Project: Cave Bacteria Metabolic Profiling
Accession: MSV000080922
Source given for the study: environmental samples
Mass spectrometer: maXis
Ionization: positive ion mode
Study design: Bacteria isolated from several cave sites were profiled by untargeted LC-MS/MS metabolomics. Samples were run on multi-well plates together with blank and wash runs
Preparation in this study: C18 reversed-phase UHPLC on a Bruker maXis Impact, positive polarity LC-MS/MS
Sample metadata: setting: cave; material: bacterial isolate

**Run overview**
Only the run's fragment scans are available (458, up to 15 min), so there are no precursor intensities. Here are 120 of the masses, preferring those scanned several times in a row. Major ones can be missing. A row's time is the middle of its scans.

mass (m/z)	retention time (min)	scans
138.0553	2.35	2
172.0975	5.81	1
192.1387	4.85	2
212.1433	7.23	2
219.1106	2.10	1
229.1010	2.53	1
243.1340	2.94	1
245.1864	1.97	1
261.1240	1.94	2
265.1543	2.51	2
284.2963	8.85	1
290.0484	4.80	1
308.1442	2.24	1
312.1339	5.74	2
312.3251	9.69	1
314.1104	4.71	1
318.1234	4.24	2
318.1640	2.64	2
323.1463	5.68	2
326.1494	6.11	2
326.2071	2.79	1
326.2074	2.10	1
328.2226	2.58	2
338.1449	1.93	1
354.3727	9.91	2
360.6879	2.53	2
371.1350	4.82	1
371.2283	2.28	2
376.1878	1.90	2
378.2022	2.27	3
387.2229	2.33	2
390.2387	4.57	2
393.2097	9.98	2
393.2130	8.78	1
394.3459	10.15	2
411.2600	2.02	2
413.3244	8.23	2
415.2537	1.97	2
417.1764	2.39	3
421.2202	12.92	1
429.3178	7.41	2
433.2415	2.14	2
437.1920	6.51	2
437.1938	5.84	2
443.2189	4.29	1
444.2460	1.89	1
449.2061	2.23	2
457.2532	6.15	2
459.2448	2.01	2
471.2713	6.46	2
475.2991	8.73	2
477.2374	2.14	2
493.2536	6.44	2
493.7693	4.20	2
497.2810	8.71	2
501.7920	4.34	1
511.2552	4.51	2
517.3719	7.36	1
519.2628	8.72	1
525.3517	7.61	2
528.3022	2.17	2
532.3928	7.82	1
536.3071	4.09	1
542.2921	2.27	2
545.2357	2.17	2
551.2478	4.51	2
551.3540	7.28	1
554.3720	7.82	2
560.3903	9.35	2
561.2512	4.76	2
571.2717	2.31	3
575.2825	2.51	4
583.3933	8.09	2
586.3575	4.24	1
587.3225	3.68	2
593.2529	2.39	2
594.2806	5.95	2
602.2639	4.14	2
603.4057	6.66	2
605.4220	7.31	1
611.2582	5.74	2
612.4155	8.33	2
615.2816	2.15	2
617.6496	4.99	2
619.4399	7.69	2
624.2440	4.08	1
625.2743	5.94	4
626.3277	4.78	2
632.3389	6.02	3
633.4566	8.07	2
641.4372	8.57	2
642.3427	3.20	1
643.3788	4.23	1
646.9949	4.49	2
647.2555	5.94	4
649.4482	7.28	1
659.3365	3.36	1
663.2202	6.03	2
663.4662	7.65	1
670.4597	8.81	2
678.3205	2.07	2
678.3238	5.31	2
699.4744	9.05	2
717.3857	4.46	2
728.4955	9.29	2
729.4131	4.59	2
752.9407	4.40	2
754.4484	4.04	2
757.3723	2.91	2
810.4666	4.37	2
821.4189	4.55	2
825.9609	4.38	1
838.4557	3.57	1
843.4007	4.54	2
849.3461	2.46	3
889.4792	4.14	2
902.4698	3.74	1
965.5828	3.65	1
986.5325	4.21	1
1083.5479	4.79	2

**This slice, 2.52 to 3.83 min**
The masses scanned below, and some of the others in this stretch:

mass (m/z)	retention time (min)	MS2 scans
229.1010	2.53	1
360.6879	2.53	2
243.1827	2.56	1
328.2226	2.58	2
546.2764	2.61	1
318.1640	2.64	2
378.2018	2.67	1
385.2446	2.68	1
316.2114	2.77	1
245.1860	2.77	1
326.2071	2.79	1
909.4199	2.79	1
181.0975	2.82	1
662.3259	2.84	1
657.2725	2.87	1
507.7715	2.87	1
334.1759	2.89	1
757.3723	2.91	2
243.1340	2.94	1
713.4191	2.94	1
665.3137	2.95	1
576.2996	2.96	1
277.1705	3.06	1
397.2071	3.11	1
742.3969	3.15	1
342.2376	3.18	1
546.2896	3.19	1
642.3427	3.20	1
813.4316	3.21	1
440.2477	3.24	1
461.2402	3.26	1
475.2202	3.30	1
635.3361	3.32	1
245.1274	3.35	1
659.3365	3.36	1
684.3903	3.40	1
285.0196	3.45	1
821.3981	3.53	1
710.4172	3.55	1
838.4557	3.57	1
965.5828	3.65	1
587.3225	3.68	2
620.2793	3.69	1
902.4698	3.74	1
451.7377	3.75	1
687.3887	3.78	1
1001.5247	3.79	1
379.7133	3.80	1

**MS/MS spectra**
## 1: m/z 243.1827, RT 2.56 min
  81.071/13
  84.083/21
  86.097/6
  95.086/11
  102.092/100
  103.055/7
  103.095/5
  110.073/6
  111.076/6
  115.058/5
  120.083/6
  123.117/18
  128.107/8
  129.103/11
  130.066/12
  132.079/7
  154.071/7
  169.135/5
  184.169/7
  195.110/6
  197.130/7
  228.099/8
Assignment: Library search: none. Candidate ion formulas, none certain: C11H23N4O2+ 0.10. By mass alone: 95.086 C7H11+, 86.097 C5H12N+, 84.083 C5H10N+, 81.071 C6H9+. Commonly read as 84.083 (lysine or pipecolate immonium), though other structures fit.

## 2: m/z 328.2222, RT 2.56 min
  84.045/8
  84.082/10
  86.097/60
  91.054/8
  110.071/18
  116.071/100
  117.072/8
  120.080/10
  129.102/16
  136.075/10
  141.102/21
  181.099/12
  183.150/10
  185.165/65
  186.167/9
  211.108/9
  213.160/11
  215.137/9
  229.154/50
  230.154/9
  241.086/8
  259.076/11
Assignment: Tentative composition C16H30N3O4+.
Peak assignments:
  229.154 C11H21N2O3+ loss of C5H9NO
  215.137 C10H19N2O3+ loss of C6H11NO
  213.160 C11H21N2O2+ loss of C5H9NO2
  211.108 C10H15N2O3+ loss of C6H15NO
  185.165 C10H21N2O+ loss of C6H9NO3
  183.150 C10H19N2O+ loss of C6H11NO3
  141.102 C7H13N2O+ loss of C9H17NO3
  136.075 C8H10NO+ loss of C8H20N2O3
  129.102 C6H13N2O+ loss of C10H17NO3
  120.080 C8H10N+
  116.071 C5H10NO2+
  110.071 C5H8N3+
  91.054 C7H7+
  86.097 C5H12N+
  84.082 C5H10N+
  84.045 C4H6NO+
Structure candidates for C16H29N3O4 [M+H]+, most likely first:
  0.14 Val-Ile-Pro, CCC(C)C(NC(=O)C(N)C(C)C)C(=O)N1CCCC1C(=O)O
  0.12 Leu-Val-Pro, CC(C)CC(N)C(=O)NC(C(=O)N1CCCC1C(=O)O)C(C)C
  0.10 Ile-Val-Pro, CCC(C)C(N)C(=O)NC(C(=O)N1CCCC1C(=O)O)C(C)C
  0.09 Val-Leu-Pro, CC(C)CC(NC(=O)C(N)C(C)C)C(=O)N1CCCC1C(=O)O
  0.55 not listed

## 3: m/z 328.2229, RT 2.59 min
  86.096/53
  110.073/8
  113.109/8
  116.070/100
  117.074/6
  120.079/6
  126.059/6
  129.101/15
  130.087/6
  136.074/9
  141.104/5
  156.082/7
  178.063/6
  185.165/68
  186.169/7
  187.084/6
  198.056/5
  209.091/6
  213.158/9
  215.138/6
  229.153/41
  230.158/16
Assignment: Likely formula C16H29N3O4 ([M+H]+, ion C16H30N3O4+). Class: Carboxylic acids and derivatives.
Peak assignments:
  229.153 C11H21N2O3+ loss of C5H9NO
  215.138 C10H19N2O3+ loss of C6H11NO
  213.158 C11H21N2O2+ loss of C5H9NO2
  185.165 C10H21N2O+ loss of C6H9NO3
  156.082 C11H10N+
  141.104 C7H13N2O+ loss of C9H17NO3
  136.074 C8H10NO+ loss of C8H20N2O3
  130.087 C6H12NO2+ loss of C10H18N2O2
  129.101 C6H13N2O+ loss of C10H17NO3
  116.070 C5H10NO2+
  86.096 C5H12N+
Structure candidates for C16H29N3O4 [M+H]+, most likely first:
  0.25 Val-Leu-Pro, CC(C)CC(NC(=O)C(N)C(C)C)C(=O)N1CCCC1C(=O)O
  0.10 Val-Ile-Pro, CCC(C)C(NC(=O)C(N)C(C)C)C(=O)N1CCCC1C(=O)O
  0.65 not listed

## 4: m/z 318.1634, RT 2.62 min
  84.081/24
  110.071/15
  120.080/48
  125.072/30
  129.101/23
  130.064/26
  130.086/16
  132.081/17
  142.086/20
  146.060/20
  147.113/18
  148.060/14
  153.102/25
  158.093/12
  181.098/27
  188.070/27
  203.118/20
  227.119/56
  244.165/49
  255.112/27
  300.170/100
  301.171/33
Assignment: Tentative composition C13H24N3O6+. A better scan would help confirm this.
Peak assignments:
  244.165 C11H22N3O3+ loss of C2H2O3
  203.118 C12H15N2O+
  188.070 C11H10NO2+
  181.098 C9H13N2O2+ loss of C4H11NO4
  158.093 C6H12N3O2+ loss of C7H12O4
  153.102 C8H13N2O+ loss of C5H11NO5
  148.060 C5H10NO4+ loss of C8H14N2O2
  147.113 C6H15N2O2+ loss of C7H9NO4
  146.060 C9H8NO+
  142.086 C7H12NO2+ loss of C6H12N2O4
  132.081 C9H10N+
  130.086 C6H12NO2+ loss of C7H12N2O4
  130.064 C9H8N+
  129.101 C6H13N2O+ loss of C7H11NO5
  125.072 C6H9N2O+ loss of C7H15NO5
  120.080 C8H10N+ loss of C5H14N2O6
  110.071 C5H8N3+
  84.081 C5H10N+

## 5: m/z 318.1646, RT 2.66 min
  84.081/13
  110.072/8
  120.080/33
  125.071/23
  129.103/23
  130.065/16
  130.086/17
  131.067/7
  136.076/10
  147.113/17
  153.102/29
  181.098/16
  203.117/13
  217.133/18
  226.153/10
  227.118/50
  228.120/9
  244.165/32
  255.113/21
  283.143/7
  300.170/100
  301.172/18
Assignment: Tentative composition C13H24N3O6+. A better scan would help confirm this.
Peak assignments:
  244.165 C11H22N3O3+ loss of C2H2O3
  226.153 C11H20N3O2+ loss of C2H4O4
  203.117 C12H15N2O+
  181.098 C9H13N2O2+ loss of C4H11NO4
  153.102 C8H13N2O+ loss of C5H11NO5
  147.113 C6H15N2O2+ loss of C7H9NO4
  136.076 C8H10NO+ loss of C5H14N2O5
  130.086 C6H12NO2+ loss of C7H12N2O4
  130.065 C9H8N+
  129.103 C6H13N2O+ loss of C7H11NO5
  125.071 C6H9N2O+ loss of C7H15NO5
  120.080 C8H10N+ loss of C5H14N2O6
  110.072 C5H8N3+
  84.081 C5H10N+

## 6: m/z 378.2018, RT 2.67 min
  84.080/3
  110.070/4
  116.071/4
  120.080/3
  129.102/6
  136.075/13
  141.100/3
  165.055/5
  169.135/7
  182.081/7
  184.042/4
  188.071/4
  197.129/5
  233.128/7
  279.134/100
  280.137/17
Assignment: [M+H]+ of C19H27N3O5; a weak lead is Val-Pro-Tyr, CC(C)C(N)C(=O)N1CCCC1C(=O)NC(Cc1ccc(O)cc1)C(=O)O or something close to it. Class: Carboxylic acids and derivatives.
Peak assignments:
  279.134 C14H19N2O4+ loss of C5H9NO
  233.128 C13H17N2O2+ loss of C6H11NO3
  197.129 C10H17N2O2+ loss of C9H11NO3
  182.081 C9H12NO3+ loss of C10H16N2O2
  169.135 C9H17N2O+
  165.055 C9H9O3+
  136.075 C8H10NO+
  129.102 C6H13N2O+
  116.071 C5H10NO2+

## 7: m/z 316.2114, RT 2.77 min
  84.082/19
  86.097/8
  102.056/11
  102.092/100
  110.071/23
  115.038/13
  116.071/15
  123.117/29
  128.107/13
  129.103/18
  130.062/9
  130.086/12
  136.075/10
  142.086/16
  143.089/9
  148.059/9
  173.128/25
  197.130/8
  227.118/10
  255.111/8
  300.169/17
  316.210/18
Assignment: Likely formula C16H29NO5 ([M+H]+, ion C16H30NO5+). A better scan would help confirm this.
Peak assignments:
  316.210 C16H30NO5+ precursor
  148.059 C5H10NO4+ loss of C11H20O
  142.086 C7H12NO2+ loss of C9H18O3
  136.075 C8H10NO+
  130.086 C6H12NO2+ loss of C10H18O3
  128.107 C7H14NO+ loss of C9H16O4
  123.117 C9H15+ loss of C7H15NO5
  116.071 C5H10NO2+
  115.038 C5H7O3+
  102.092 C5H12NO+
  102.056 C4H8NO2+
  86.097 C5H12N+
  84.082 C5H10N+
Structure candidates for C16H29NO5 [M+H]+, most likely first:
  0.09 COC(=O)CCC(=O)OCCN1C(C)(C)CC(O)CC1(C)C
  0.03 CC1(C)CC(OC(=O)CCCC(=O)O)CC(C)(C)N1CCO (in silico)
  0.88 not listed

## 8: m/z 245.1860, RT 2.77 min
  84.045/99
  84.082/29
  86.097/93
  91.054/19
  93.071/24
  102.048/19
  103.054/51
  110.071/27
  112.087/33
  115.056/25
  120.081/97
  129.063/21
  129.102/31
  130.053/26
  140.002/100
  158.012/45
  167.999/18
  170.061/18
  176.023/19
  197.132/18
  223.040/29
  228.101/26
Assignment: Likely formula C12H24N2O3 ([M+H]+, ion C12H25N2O3+). A better scan would help confirm this.
Peak assignments:
  129.102 C6H13N2O+ loss of C6H12O2
  120.081 C8H10N+
  115.056 C9H7+
  103.054 C8H7+
  93.071 C7H9+
  91.054 C7H7+
  86.097 C5H12N+ loss of C7H13NO3
  84.082 C5H10N+ loss of C7H15NO3
  84.045 C4H6NO+ loss of C8H19NO2
Structure candidates for C12H24N2O3 [M+H]+, most likely first:
  0.15 Leucylleucine, CC(C)CC(N)C(=O)NC(CC(C)C)C(=O)O
  0.03 H-Leu-Ile-OH, CCC(C)C(NC(=O)C(N)CC(C)C)C(=O)O
  0.82 not listed

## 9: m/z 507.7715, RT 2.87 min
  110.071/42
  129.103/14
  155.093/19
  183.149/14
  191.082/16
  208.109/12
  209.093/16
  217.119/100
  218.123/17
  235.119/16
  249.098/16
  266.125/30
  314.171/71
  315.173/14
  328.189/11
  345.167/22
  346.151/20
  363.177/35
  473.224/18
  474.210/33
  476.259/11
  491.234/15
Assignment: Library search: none. No confident formula.

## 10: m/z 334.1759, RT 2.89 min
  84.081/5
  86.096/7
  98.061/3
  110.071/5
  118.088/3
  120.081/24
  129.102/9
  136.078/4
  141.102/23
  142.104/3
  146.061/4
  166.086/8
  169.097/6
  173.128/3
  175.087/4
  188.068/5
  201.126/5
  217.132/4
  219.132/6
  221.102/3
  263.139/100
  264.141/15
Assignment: [M+H]+ of C17H23N3O4; a weak lead is Ala-Pro-Phe, CC(N)C(=O)N1CCCC1C(=O)NC(Cc1ccccc1)C(=O)O or something close to it.
Peak assignments:
  263.139 C14H19N2O3+ loss of C3H5NO
  219.132 C9H19N2O4+ loss of C8H5N
  201.126 C14H17O+ loss of C3H7N3O3
  188.068 C6H10N3O4+ loss of C11H14
  169.097 C8H13N2O2+ loss of C9H11NO2
  166.086 C9H12NO2+ loss of C8H12N2O2
  146.061 C9H8NO+ loss of C8H16N2O3
  141.102 C7H13N2O+ loss of C10H11NO3
  129.102 C6H13N2O+
  120.081 C8H10N+
  110.071 C5H8N3+
  86.096 C5H12N+
  84.081 C5H10N+

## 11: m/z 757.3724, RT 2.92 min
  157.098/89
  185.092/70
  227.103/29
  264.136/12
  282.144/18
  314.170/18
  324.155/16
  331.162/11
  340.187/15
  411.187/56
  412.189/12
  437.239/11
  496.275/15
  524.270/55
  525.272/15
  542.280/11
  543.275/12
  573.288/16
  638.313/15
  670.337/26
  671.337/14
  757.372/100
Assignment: Likely formula C32H52N8O13 ([M+H]+, ion C32H53N8O13+). A better scan would help confirm this.
Peak assignments:
  757.372 C32H53N8O13+ precursor
  671.337 C28H47N8O11+ loss of C4H6O2
  638.313 C28H44N7O10+ loss of C4H9NO3
  185.092 C8H13N2O3+
  157.098 C7H13N2O2+

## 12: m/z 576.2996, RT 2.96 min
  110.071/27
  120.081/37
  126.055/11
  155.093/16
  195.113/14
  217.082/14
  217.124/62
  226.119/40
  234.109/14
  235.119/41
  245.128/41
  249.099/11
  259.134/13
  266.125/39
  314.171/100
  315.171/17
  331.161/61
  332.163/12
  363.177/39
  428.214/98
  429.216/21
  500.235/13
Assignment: Likely formula C26H43N5O8 ([M+Na]+, ion C26H43N5NaO8+). Another ion of the same compound would help confirm this.
Peak assignments:
  500.235 C24H35N3NaO7+ loss of C2H8N2O
  259.134 C16H19O3+
  217.124 C14H17O2+
  155.093 C6H11N4O+
  126.055 C6H8NO2+
  120.081 C8H10N+
  110.071 C5H8N3+

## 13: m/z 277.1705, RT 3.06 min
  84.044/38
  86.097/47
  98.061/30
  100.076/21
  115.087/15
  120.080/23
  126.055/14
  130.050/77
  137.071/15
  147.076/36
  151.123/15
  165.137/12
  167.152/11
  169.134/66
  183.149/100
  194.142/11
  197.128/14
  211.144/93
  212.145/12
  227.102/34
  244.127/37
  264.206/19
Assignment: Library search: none. No confident formula. By mass alone: 115.087 C5H11N2O+, 86.097 C5H12N+. Commonly read as 86.097 (leucine or isoleucine immonium), though other structures fit.

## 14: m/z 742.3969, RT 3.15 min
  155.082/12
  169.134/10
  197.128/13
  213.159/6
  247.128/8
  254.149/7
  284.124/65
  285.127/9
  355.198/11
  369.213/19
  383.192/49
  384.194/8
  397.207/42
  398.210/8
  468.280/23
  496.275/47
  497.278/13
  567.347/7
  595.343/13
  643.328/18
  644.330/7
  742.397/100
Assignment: [M+H]+ of C33H55N7O12; a weak lead is CCC(C)C(NC(=O)C(CCC(=O)O)NC(=O)CNC(=O)C1CCCN1C(=O)C(N)C(C)C)C(=O)NC(C(=O)NC(CCC(=O)O)C(=O)O)C(C)C or something close to it.
Peak assignments:
  742.397 C33H56N7O12+ precursor
  643.328 C28H47N6O11+ loss of C5H9NO
  254.149 C12H20N3O3+
  213.159 C11H21N2O2+
  197.128 C10H17N2O2+
  169.134 C9H17N2O+
  155.082 C7H11N2O2+

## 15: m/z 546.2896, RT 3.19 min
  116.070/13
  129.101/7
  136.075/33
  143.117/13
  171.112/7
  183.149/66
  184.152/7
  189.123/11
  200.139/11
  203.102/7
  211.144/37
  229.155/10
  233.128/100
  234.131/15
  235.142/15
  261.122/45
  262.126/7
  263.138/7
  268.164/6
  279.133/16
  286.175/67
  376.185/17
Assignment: Likely formula C27H39N5O7 ([M+H]+, ion C27H40N5O7+). Class: Polypeptides.
Peak assignments:
  233.128 C13H17N2O2+
  229.155 C11H21N2O3+
  211.144 C11H19N2O2+
  203.102 C8H15N2O4+
  200.139 C9H18N3O2+
  189.123 C8H17N2O3+
  183.149 C10H19N2O+
  171.112 C8H15N2O2+
  143.117 C7H15N2O+
  136.075 C8H10NO+
  116.070 C5H10NO2+

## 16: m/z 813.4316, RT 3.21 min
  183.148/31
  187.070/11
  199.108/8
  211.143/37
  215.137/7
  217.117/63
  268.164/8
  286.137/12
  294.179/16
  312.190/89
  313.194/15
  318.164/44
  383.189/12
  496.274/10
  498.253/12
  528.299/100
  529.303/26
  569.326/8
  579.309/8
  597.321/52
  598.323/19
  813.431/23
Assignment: Likely formula C36H60N8O13 ([M+H]+, ion C36H61N8O13+).
Peak assignments:
  813.431 C36H61N8O13+ precursor
  183.148 C10H19N2O+

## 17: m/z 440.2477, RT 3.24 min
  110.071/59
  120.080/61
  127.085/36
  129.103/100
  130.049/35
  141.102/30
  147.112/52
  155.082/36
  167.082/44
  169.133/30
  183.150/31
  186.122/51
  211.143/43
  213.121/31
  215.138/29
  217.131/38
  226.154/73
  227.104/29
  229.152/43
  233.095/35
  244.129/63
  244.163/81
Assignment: Likely formula C20H33N5O6 ([M+H]+, ion C20H34N5O6+). A better scan would help confirm this.
Peak assignments:
  244.129 C10H18N3O4+ loss of C10H16N2O2
  233.095 C17H13O+
  226.154 C11H20N3O2+
  215.138 C10H19N2O3+
  186.122 C8H16N3O2+
  183.150 C10H19N2O+
  169.133 C9H17N2O+
  167.082 C8H11N2O2+
  155.082 C7H11N2O2+
  147.112 C6H15N2O2+
  141.102 C7H13N2O+
  130.049 C5H8NO3+
  129.103 C6H13N2O+
  120.080 C8H10N+
  110.071 C5H8N3+
Structure candidates for C20H33N5O6 [M+H]+, most likely first:
  0.06 CCC(C)C(NC(=O)C1CCCN1C(=O)C1CCCN1C(=O)C(N)CC(N)=O)C(=O)O (in silico)
  0.04 CC(C)CC(NC(=O)C1CCCN1C(=O)C1CCCN1C(=O)C(N)CC(N)=O)C(=O)O (in silico)
  0.90 not listed

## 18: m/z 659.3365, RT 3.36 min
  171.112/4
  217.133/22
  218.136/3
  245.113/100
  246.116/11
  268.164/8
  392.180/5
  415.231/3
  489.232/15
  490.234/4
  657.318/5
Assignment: Likely CC(NC(=O)C(N)C(C)C)C(=O)N1CCCC1C(=O)NC(Cc1ccccc1)C(=O)N1CCCC1C(=O)NC(CCC(=O)O)C(=O)O or a close isomer (C32H46N6O9, [M+H]+). Class: Carboxylic acids and derivatives.
Peak assignments:
  217.133 C13H17N2O+

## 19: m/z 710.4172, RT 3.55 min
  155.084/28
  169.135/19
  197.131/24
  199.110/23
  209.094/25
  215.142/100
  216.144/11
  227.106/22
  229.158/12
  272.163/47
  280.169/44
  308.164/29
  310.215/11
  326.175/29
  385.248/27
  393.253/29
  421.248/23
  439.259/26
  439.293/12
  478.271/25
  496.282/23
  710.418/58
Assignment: Tentative composition C33H56N7O10+. A better scan would help confirm this.
Peak assignments:
  229.158 C16H21O+
  215.142 C15H19O+
  197.131 C15H17+
  169.135 C9H17N2O+
  155.084 C12H11+
Structure candidates for C33H55N7O10 [M+H]+, most likely first:
  0.22 CC(C)CC(NC(=O)C(NC(=O)C1CCCN1C(=O)C(N)CCC(=O)O)C(C)C)C(=O)NCC(=O)N1CCCC1C(=O)NC(C(=O)O)C(C)C
  0.78 not listed

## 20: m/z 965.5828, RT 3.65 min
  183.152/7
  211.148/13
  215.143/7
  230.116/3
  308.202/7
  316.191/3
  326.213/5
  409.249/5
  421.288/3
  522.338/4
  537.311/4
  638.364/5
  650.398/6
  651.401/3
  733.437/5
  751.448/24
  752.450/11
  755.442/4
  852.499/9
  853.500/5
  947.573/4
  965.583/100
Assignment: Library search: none. No confident formula. Precursor loses H2O to 947.573.

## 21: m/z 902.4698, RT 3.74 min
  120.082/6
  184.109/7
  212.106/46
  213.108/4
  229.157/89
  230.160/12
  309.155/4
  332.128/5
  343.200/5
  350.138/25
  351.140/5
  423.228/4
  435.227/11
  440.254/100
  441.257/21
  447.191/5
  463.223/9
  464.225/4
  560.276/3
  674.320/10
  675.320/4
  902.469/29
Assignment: Tentative composition C42H64N9O13+.
Peak assignments:
  902.469 C42H64N9O13+ precursor
  184.109 C8H14N3O2+
  120.082 C8H10N+

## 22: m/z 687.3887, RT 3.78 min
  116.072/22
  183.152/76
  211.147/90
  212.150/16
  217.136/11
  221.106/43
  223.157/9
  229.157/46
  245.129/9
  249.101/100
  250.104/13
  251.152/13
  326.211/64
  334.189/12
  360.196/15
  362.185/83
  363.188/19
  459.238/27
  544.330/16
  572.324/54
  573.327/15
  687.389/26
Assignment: Likely formula C33H50N8O8 ([M+H]+, ion C33H51N8O8+). A better scan would help confirm this.
Peak assignments:
  687.389 C33H51N8O8+ precursor
  221.106 C15H13N2+
  211.147 C16H19+
  116.072 C5H10NO2+

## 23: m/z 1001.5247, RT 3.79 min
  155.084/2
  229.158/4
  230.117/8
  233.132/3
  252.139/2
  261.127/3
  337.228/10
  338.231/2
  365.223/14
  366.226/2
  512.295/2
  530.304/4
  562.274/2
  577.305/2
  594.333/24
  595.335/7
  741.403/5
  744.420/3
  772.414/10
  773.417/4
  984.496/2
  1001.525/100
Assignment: Tentative composition C47H73N10O14+. A better scan would help confirm this.
Peak assignments:
  1001.525 C47H73N10O14+ precursor
  984.496 C47H70N9O14+ loss of NH3
  252.139 C17H18NO+
  233.132 C18H17+
  229.158 C16H21O+
  155.084 C12H11+
Structure candidates for C47H72N10O14 [M+H]+, most likely first:
  0.27 CC(C)CC(NC(=O)C(NC(=O)C1CCCN1C(=O)C(CCC(=O)O)NC(=O)C(CCC(N)=O)NC(=O)C(N)Cc1ccc(O)cc1)C(C)C)C(=O)NCC(=O)N1CCCC1C(=O)NC(C(=O)O)C(C)C
  0.73 not listed

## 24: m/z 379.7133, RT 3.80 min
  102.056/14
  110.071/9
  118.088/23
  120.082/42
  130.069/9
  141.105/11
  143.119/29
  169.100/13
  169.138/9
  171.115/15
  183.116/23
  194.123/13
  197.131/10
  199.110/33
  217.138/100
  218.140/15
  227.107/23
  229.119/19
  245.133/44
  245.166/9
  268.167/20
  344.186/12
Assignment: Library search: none. No confident formula. By mass alone: 102.056 C4H8NO2+.

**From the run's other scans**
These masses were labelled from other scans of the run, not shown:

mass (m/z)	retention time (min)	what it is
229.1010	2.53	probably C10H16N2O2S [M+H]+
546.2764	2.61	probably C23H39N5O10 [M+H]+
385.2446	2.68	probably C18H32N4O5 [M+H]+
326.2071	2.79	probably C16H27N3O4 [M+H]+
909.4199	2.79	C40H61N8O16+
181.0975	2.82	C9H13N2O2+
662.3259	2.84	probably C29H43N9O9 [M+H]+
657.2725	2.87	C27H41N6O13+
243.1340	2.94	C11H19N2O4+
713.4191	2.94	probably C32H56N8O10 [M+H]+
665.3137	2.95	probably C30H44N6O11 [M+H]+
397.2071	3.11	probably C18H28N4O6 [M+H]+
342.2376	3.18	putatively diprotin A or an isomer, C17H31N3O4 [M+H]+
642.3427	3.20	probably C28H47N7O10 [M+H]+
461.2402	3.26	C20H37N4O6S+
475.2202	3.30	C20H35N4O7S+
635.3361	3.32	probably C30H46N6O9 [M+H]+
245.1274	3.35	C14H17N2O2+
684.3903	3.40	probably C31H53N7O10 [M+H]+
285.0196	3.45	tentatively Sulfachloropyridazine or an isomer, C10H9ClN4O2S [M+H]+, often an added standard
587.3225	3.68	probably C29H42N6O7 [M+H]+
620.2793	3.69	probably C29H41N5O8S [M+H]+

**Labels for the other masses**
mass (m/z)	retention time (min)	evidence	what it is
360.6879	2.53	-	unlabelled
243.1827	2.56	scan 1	unlabelled
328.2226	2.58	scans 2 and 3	probably C16H29N3O4 [M+H]+
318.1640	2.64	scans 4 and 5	tentatively C13H24N3O6+
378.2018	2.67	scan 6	tentatively Val-Pro-Tyr or an isomer, C19H27N3O5 [M+H]+
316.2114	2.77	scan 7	probably C16H29NO5 [M+H]+
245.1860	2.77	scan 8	probably C12H24N2O3 [M+H]+
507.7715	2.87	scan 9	unlabelled
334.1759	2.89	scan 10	tentatively Ala-Pro-Phe or an isomer, C17H23N3O4 [M+H]+
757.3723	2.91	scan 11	probably C32H52N8O13 [M+H]+
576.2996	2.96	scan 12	probably C26H43N5O8 [M+Na]+
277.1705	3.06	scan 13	unlabelled
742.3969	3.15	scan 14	tentatively CCC(C)C(NC(=O)C(CCC(=O)O)NC(=O)CNC(=O)C1CCCN1C(=O)C(N)C(C)C)C(=O)NC(C(=O)NC(CCC(=O)O)C(=O)O)C(C)C or an isomer, C33H55N7O12 [M+H]+
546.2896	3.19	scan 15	probably C27H39N5O7 [M+H]+
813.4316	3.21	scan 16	probably C36H60N8O13 [M+H]+
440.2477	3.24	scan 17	probably C20H33N5O6 [M+H]+
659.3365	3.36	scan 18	likely CC(NC(=O)C(N)C(C)C)C(=O)N1CCCC1C(=O)NC(Cc1ccccc1)C(=O)N1CCCC1C(=O)NC(CCC(=O)O)C(=O)O or an isomer, C32H46N6O9 [M+H]+
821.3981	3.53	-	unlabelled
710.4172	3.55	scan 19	tentatively C33H56N7O10+
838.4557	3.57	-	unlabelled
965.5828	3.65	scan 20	unlabelled
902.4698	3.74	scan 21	tentatively C42H64N9O13+
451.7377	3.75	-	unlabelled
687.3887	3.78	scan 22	probably C33H50N8O8 [M+H]+
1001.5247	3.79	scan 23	tentatively C47H73N10O14+
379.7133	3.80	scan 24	unlabelled